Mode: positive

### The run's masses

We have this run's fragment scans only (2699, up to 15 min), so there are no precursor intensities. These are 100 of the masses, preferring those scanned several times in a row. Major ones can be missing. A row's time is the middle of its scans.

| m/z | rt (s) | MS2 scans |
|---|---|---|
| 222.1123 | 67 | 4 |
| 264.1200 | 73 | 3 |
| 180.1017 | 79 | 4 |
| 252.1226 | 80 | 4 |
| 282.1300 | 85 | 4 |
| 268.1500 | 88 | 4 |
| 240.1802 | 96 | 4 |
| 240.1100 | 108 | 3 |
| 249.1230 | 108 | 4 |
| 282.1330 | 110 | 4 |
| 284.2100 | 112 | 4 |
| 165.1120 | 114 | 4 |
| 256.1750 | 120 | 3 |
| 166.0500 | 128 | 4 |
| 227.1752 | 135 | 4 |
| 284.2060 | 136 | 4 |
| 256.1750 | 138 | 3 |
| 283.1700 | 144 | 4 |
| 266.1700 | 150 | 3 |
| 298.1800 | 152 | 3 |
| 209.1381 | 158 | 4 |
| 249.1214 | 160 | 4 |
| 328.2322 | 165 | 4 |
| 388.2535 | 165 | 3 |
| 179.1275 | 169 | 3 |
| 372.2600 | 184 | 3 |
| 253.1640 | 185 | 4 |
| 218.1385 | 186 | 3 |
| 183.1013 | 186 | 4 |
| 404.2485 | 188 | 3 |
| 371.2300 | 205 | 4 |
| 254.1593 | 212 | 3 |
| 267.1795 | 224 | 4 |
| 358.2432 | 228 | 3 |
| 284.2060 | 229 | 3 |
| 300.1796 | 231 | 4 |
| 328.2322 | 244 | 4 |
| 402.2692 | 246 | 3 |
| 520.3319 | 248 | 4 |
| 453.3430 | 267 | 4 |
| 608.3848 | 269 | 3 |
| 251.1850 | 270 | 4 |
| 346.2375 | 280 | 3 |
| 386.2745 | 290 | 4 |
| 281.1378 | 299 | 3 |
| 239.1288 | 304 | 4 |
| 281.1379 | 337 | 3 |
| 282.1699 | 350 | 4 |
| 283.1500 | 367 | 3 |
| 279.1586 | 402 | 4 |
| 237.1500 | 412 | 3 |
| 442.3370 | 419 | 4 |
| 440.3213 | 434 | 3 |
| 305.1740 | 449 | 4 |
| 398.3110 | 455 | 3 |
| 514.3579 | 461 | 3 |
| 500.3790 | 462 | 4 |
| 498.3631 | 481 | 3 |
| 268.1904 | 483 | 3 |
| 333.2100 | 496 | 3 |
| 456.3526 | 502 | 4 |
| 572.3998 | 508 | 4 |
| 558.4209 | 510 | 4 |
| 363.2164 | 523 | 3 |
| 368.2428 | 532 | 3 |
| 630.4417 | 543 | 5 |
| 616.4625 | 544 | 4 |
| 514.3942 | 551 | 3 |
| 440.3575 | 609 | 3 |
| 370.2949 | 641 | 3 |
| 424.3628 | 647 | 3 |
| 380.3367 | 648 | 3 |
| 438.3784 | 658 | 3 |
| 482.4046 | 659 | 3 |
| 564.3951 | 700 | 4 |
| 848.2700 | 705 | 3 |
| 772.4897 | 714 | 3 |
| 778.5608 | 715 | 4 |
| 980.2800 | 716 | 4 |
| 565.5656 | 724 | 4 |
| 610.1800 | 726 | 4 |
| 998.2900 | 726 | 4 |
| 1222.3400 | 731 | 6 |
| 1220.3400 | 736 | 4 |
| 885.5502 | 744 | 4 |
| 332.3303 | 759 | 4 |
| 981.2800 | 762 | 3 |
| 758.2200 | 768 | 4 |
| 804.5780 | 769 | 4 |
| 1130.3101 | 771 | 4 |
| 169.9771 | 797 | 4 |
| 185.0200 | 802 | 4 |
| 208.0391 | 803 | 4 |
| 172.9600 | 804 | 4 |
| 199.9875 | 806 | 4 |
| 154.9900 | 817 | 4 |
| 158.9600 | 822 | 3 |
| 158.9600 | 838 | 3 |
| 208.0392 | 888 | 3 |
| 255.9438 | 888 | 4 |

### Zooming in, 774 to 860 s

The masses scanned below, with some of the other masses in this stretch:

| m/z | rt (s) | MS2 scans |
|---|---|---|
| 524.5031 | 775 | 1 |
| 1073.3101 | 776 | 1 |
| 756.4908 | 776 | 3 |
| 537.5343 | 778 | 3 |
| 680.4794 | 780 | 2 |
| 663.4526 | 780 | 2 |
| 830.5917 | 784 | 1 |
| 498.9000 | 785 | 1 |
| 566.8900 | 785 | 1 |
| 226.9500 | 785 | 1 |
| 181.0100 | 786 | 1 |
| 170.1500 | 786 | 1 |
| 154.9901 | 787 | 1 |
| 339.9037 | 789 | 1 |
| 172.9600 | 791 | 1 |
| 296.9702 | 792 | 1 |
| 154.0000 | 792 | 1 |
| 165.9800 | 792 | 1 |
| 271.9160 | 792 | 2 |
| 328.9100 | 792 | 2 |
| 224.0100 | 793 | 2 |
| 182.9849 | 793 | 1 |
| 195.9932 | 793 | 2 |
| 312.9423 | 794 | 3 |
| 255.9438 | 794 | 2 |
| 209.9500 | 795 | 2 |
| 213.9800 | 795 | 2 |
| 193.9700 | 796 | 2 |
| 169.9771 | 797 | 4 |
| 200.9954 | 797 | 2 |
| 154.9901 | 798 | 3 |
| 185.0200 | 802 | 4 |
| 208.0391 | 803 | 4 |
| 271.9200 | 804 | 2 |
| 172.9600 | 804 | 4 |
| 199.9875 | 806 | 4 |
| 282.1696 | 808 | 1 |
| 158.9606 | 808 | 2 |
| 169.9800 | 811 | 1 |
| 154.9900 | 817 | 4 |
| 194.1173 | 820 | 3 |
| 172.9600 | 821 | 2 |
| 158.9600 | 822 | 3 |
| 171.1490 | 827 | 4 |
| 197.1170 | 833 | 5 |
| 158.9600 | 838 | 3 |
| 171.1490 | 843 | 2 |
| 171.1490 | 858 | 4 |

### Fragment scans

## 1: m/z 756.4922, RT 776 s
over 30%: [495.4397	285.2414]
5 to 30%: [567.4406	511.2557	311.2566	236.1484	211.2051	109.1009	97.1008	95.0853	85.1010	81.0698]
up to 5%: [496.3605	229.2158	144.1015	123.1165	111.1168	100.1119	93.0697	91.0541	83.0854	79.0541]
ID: Fragments are those of a sulfoquinovosyldiacylglycerol. Mass fits SQDG 14:0_14:0, C37H70O12S, as [M+NH4]+. Branching and the place of the chain on the backbone are not determined.
Peak formulas, by exact mass:
- 81.0698 = C6H9+
- 83.0854 = C6H11+
- 85.1010 = C6H13+
- 91.0541 = C7H7+
- 95.0853 = C7H11+
- 97.1008 = C7H13+
- 100.1119 = C6H14N+
- 109.1009 = C8H13+
- 211.2051 = C14H27O+
- 229.2158 = C14H29O2+
- 236.1484 = C10H22NO5+
- 285.2414 = C17H33O3+
- 311.2566 = C19H35O3+
- 495.4397 = C31H59O4+
- 511.2557 = C23H43O10S+

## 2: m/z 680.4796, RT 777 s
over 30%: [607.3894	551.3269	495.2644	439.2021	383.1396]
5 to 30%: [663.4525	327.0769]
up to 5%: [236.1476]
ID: Tris(2,4-di-tert-butylphenyl)phosphate, CC(C)(C)c1ccc(OP(=O)(Oc2ccc(C(C)(C)C)cc2C(C)(C)C)Oc2ccc(C(C)(C)C)cc2C(C)(C)C)c(C(C)(C)C)c1 or a close isomer (C42H63O4P, [M+NH4]+).
Peak formulas, by exact mass:
- 327.0769 = C18H16O4P+
- 383.1396 = C22H24O4P+
- 439.2021 = C26H32O4P+
- 495.2644 = C30H40O4P+
- 551.3269 = C34H48O4P+
- 607.3894 = C38H56O4P+ loss of C4H11N
- 663.4525 = C42H64O4P+ loss of NH3
Possible structures for C42H63O4P [M+NH4]+ (probability):
- Tris(2,4-di-tert-butylphenyl)phosphate, CC(C)(C)c1ccc(OP(=O)(Oc2ccc(C(C)(C)C)cc2C(C)(C)C)Oc2ccc(C(C)(C)C)cc2C(C)(C)C)c(C(C)(C)C)c1 0.42
- something else 0.58

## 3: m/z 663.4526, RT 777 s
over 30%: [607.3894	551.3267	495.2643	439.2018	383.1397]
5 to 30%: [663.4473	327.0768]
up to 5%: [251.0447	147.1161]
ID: Comes out with scan 2, and the two masses fit one molecule, C42H63O4P, as [M+NH4]+ there and [M+H]+ here. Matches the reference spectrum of Tris(2,4-di-tert-butylphenyl)phosphate. Formula C42H63O4P, ion [M+H]+, structure CC(C)(C)c1cc(C(C)(C)C)ccc1OP(=O)(Oc1ccc(C(C)(C)C)cc1C(C)(C)C)Oc1ccc(C(C)(C)C)cc1C(C)(C)C.
Peak formulas, by exact mass:
- 383.1397 = C22H24O4P+
- 439.2018 = C26H32O4P+
- 495.2643 = C30H40O4P+
- 551.3267 = C34H48O4P+
- 607.3894 = C38H56O4P+ loss of C4H8
- 663.4473 = C42H64O4P+ (precursor)

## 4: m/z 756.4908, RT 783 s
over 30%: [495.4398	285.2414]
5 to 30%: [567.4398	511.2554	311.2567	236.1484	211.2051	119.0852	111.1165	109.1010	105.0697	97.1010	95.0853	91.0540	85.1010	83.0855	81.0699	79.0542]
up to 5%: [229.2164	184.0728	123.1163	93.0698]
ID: sulfoquinovosyldiacylglycerol; SQDG 14:0_14:0; C37H70O12S; [M+NH4]+.
Peak formulas, by exact mass:
- 79.0542 = C6H7+
- 81.0699 = C6H9+
- 83.0855 = C6H11+
- 85.1010 = C6H13+
- 91.0540 = C7H7+
- 93.0698 = C7H9+
- 95.0853 = C7H11+
- 97.1010 = C7H13+
- 105.0697 = C8H9+
- 109.1010 = C8H13+
- 111.1165 = C8H15+
- 119.0852 = C9H11+
- 123.1163 = C9H15+
- 211.2051 = C14H27O+
- 229.2164 = C14H29O2+
- 236.1484 = C10H22NO5+
- 285.2414 = C17H33O3+
- 311.2567 = C19H35O3+
- 495.4398 = C31H59O4+
- 511.2554 = C23H43O10S+

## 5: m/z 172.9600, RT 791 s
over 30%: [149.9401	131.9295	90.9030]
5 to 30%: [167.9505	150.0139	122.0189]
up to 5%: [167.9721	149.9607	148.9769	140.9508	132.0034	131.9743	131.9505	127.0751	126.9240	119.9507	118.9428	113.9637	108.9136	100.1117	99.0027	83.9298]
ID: Likely inorganic or metal-containing ion.

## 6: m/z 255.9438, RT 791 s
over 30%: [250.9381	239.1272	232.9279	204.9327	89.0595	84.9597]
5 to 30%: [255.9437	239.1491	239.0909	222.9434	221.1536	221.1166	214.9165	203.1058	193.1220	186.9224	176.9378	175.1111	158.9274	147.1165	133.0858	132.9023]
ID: Likely inorganic or metal-containing ion. This scan alone may not settle the call.

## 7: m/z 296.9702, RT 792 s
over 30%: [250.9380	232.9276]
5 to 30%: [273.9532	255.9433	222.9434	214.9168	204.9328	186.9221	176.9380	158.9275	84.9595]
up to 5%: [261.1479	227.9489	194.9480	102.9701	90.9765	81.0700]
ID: Likely inorganic or metal-containing ion.

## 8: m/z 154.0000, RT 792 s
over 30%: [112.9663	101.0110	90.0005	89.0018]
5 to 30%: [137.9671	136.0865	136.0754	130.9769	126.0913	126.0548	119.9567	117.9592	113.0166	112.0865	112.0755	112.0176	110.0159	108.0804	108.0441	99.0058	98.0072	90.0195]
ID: Not annotated.

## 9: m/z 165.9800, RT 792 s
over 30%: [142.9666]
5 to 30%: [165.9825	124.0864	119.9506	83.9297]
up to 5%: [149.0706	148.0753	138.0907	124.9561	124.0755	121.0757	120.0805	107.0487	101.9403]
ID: Probably not a sample metabolite as such: iron adduct ion, FeC3H7N2ONa+.

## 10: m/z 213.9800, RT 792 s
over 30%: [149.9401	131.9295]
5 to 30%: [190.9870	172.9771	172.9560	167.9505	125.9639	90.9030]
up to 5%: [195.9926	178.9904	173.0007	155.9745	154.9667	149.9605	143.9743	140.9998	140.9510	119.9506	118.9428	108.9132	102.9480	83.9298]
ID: Likely inorganic or metal-containing ion.

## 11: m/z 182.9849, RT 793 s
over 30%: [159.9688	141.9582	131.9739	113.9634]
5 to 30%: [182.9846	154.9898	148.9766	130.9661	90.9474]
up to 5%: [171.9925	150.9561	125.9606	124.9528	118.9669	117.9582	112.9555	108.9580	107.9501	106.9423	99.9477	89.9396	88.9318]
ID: Probably not a sample metabolite as such: iron adduct ion, FeC5H7N2O2+.

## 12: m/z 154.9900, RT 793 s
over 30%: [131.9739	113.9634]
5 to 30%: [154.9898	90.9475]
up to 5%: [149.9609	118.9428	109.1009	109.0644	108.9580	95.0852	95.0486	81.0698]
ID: Probably not a sample metabolite as such: iron adduct ion, FeC4H7N2O+.

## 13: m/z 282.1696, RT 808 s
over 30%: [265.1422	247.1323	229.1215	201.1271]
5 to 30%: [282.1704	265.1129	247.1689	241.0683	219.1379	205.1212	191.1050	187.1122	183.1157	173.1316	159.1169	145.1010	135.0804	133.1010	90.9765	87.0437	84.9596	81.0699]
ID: C15H24NO4+; most likely C15H20O4 as [M+NH4]+. No structure assigned. Class: Prenol lipids.
Peak formulas, by exact mass:
- 81.0699 = C6H9+
- 87.0437 = C4H7O2+
- 135.0804 = C9H11O+
- 173.1316 = C13H17+
- 183.1157 = C14H15+
- 187.1122 = C13H15O+
- 201.1271 = C14H17O+
- 205.1212 = C13H17O2+ loss of C2H7NO2
- 219.1379 = C14H19O2+ loss of CH5NO2
- 229.1215 = C15H17O2+ loss of 2 H2O + NH3
- 247.1323 = C15H19O3+ loss of H2O + NH3
- 265.1422 = C15H21O4+ loss of NH3
- 282.1704 = C15H24NO4+ (precursor)

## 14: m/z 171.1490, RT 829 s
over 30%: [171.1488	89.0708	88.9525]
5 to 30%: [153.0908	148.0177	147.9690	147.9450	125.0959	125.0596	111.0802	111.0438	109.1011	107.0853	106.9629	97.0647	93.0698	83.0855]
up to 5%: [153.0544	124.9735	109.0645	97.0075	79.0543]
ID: C9H19N2O+; most likely C9H18N2O as [M+H]+. No structure assigned.
Peak formulas, by exact mass:
- 79.0543 = C6H7+
- 83.0855 = C6H11+ loss of C3H8N2O
- 89.0708 = C3H9N2O+ loss of C6H10
- 93.0698 = C7H9+
- 97.0647 = C6H9O+ loss of C3H10N2
- 107.0853 = C8H11+
- 109.1011 = C8H13+ loss of CH6N2O
- 111.0802 = C7H11O+ loss of C2H8N2
- 125.0959 = C8H13O+ loss of CH6N2
- 171.1488 = C9H19N2O+ (precursor)

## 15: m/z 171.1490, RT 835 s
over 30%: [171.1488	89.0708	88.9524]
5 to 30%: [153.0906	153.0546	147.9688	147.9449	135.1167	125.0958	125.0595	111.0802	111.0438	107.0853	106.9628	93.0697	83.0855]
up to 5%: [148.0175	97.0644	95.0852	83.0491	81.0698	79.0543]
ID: C9H19N2O+; most likely C9H18N2O as [M+H]+. No structure assigned.
Peak formulas, by exact mass:
- 79.0543 = C6H7+
- 81.0698 = C6H9+ loss of C3H10N2O
- 83.0491 = C5H7O+ loss of C4H12N2
- 83.0855 = C6H11+ loss of C3H8N2O
- 89.0708 = C3H9N2O+ loss of C6H10
- 93.0697 = C7H9+
- 95.0852 = C7H11+ loss of C2H8N2O
- 97.0644 = C6H9O+ loss of C3H10N2
- 107.0853 = C8H11+
- 111.0802 = C7H11O+ loss of C2H8N2
- 125.0958 = C8H13O+ loss of CH6N2
- 171.1488 = C9H19N2O+ (precursor)

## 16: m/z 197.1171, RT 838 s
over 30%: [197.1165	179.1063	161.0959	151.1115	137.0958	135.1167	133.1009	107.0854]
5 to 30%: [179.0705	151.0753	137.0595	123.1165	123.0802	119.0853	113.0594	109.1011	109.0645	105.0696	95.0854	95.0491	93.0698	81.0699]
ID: C11H17O3+; most likely C11H16O3 as [M+H]+. No structure assigned.
Peak formulas, by exact mass:
- 81.0699 = C6H9+
- 93.0698 = C7H9+
- 95.0491 = C6H7O+
- 95.0854 = C7H11+
- 105.0696 = C8H9+ loss of C3H8O3
- 107.0854 = C8H11+ loss of C3H6O3
- 109.0645 = C7H9O+ loss of C4H8O2
- 109.1011 = C8H13+ loss of C3H4O3
- 113.0594 = C6H9O2+ loss of C5H8O
- 119.0853 = C9H11+ loss of C2H6O3
- 123.0802 = C8H11O+ loss of C3H6O2
- 123.1165 = C9H15+ loss of C2H2O3
- 135.1167 = C10H15+ loss of CH2O3
- 137.0595 = C8H9O2+ loss of C3H8O
- 137.0958 = C9H13O+ loss of C2H4O2
- 151.0753 = C9H11O2+ loss of C2H6O
- 151.1115 = C10H15O+ loss of CH2O2
- 161.0959 = C11H13O+ loss of 2 H2O
- 179.1063 = C11H15O2+ loss of H2O
- 197.1165 = C11H17O3+ (precursor)

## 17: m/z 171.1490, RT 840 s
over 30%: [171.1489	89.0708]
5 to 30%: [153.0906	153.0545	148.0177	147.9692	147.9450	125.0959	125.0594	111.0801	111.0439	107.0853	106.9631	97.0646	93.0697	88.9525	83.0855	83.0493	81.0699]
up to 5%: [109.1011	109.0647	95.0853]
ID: C9H19N2O+; most likely C9H18N2O as [M+H]+. No structure assigned.
Peak formulas, by exact mass:
- 81.0699 = C6H9+ loss of C3H10N2O
- 83.0493 = C5H7O+ loss of C4H12N2
- 83.0855 = C6H11+ loss of C3H8N2O
- 89.0708 = C3H9N2O+ loss of C6H10
- 93.0697 = C7H9+
- 95.0853 = C7H11+ loss of C2H8N2O
- 97.0646 = C6H9O+ loss of C3H10N2
- 107.0853 = C8H11+
- 109.1011 = C8H13+ loss of CH6N2O
- 111.0801 = C7H11O+ loss of C2H8N2
- 125.0959 = C8H13O+ loss of CH6N2
- 171.1489 = C9H19N2O+ (precursor)

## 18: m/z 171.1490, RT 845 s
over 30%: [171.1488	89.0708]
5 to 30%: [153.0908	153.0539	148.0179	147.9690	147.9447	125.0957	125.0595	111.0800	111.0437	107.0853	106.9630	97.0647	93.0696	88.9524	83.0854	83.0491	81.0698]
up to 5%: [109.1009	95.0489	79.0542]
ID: C9H19N2O+; most likely C9H18N2O as [M+H]+. No structure assigned.
Peak formulas, by exact mass:
- 79.0542 = C6H7+
- 81.0698 = C6H9+ loss of C3H10N2O
- 83.0491 = C5H7O+ loss of C4H12N2
- 83.0854 = C6H11+ loss of C3H8N2O
- 89.0708 = C3H9N2O+ loss of C6H10
- 93.0696 = C7H9+
- 97.0647 = C6H9O+ loss of C3H10N2
- 107.0853 = C8H11+
- 109.1009 = C8H13+ loss of CH6N2O
- 111.0800 = C7H11O+ loss of C2H8N2
- 125.0957 = C8H13O+ loss of CH6N2
- 171.1488 = C9H19N2O+ (precursor)

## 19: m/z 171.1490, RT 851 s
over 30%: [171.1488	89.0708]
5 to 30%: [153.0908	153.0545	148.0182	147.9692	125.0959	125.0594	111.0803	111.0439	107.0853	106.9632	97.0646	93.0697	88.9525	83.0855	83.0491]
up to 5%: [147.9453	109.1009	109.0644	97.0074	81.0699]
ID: C9H19N2O+; most likely C9H18N2O as [M+H]+. No structure assigned.
Peak formulas, by exact mass:
- 81.0699 = C6H9+ loss of C3H10N2O
- 83.0491 = C5H7O+ loss of C4H12N2
- 83.0855 = C6H11+ loss of C3H8N2O
- 89.0708 = C3H9N2O+ loss of C6H10
- 93.0697 = C7H9+
- 97.0646 = C6H9O+ loss of C3H10N2
- 107.0853 = C8H11+
- 109.1009 = C8H13+ loss of CH6N2O
- 111.0803 = C7H11O+ loss of C2H8N2
- 125.0959 = C8H13O+ loss of CH6N2
- 171.1488 = C9H19N2O+ (precursor)

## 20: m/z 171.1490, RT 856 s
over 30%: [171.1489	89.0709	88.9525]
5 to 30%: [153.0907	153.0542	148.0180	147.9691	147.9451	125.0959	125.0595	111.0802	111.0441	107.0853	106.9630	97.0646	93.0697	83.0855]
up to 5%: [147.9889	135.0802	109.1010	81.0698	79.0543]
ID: C9H19N2O+; most likely C9H18N2O as [M+H]+. No structure assigned.
Peak formulas, by exact mass:
- 79.0543 = C6H7+
- 81.0698 = C6H9+ loss of C3H10N2O
- 83.0855 = C6H11+ loss of C3H8N2O
- 89.0709 = C3H9N2O+ loss of C6H10
- 93.0697 = C7H9+
- 97.0646 = C6H9O+ loss of C3H10N2
- 107.0853 = C8H11+
- 109.1010 = C8H13+ loss of CH6N2O
- 111.0802 = C7H11O+ loss of C2H8N2
- 125.0959 = C8H13O+ loss of CH6N2
- 171.1489 = C9H19N2O+ (precursor)

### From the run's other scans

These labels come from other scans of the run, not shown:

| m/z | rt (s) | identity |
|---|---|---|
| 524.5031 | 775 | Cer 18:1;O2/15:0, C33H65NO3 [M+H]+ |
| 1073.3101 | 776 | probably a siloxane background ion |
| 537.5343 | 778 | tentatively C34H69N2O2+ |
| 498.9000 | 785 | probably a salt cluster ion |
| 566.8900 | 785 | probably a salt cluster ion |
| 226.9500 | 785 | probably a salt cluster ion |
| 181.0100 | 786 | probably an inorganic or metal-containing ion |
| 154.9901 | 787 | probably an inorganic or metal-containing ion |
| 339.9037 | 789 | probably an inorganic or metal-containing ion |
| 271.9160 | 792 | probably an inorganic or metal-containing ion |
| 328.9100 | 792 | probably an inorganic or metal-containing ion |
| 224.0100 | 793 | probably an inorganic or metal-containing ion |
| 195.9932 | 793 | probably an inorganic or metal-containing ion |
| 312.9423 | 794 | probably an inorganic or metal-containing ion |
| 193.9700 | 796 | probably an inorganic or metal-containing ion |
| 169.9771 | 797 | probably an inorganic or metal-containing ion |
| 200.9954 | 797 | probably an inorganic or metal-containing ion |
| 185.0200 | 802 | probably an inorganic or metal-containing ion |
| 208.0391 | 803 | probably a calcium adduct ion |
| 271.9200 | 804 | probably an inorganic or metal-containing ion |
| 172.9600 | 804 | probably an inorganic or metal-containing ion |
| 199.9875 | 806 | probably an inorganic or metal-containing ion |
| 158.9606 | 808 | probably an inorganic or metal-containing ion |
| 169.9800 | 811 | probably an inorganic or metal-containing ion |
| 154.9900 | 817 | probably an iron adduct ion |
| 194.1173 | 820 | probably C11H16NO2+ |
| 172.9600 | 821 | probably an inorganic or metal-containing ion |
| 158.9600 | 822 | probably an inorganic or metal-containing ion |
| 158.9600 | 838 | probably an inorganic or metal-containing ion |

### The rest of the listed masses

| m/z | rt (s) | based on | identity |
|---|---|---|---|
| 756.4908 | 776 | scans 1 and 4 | SQDG 14:0_14:0, C37H70O12S [M+NH4]+ |
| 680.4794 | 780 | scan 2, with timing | probably [M+NH4]+ of the molecule that gives 663.4526 (putatively Tris(2,4-di-tert-butylphenyl)phosphate), usually a lab contaminant |
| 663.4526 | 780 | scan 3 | putatively Tris(2,4-di-tert-butylphenyl)phosphate, C42H63O4P [M+H]+, usually a lab contaminant |
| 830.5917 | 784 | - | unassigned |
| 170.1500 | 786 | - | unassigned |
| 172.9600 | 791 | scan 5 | probably an inorganic or metal-containing ion |
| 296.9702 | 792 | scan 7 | probably an inorganic or metal-containing ion |
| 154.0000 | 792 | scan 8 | unassigned |
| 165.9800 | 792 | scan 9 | probably an iron adduct ion |
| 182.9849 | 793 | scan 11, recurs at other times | probably an iron adduct ion (perhaps background, or a peak's tail) |
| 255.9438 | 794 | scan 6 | probably an inorganic or metal-containing ion |
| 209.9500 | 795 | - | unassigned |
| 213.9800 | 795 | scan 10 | probably an inorganic or metal-containing ion |
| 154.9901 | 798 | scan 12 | probably an iron adduct ion |
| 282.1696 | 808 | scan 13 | probably C15H20O4 [M+NH4]+ |
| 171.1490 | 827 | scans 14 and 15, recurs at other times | probably C9H18N2O [M+H]+ (perhaps background, or a peak's tail) |
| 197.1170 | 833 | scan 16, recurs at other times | probably C11H16O3 [M+H]+ (perhaps background, or a peak's tail) |
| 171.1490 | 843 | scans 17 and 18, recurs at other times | probably C9H18N2O [M+H]+ (perhaps background, or a peak's tail) |
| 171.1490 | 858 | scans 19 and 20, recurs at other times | probably C9H18N2O [M+H]+ (perhaps background, or a peak's tail) |

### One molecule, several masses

- At 780 s, 2 masses probably come from one molecule, putatively Tris(2,4-di-tert-butylphenyl)phosphate (C42H63O4P), usually a lab contaminant: 663.4526 [M+H]+ and 680.4794 [M+NH4]+.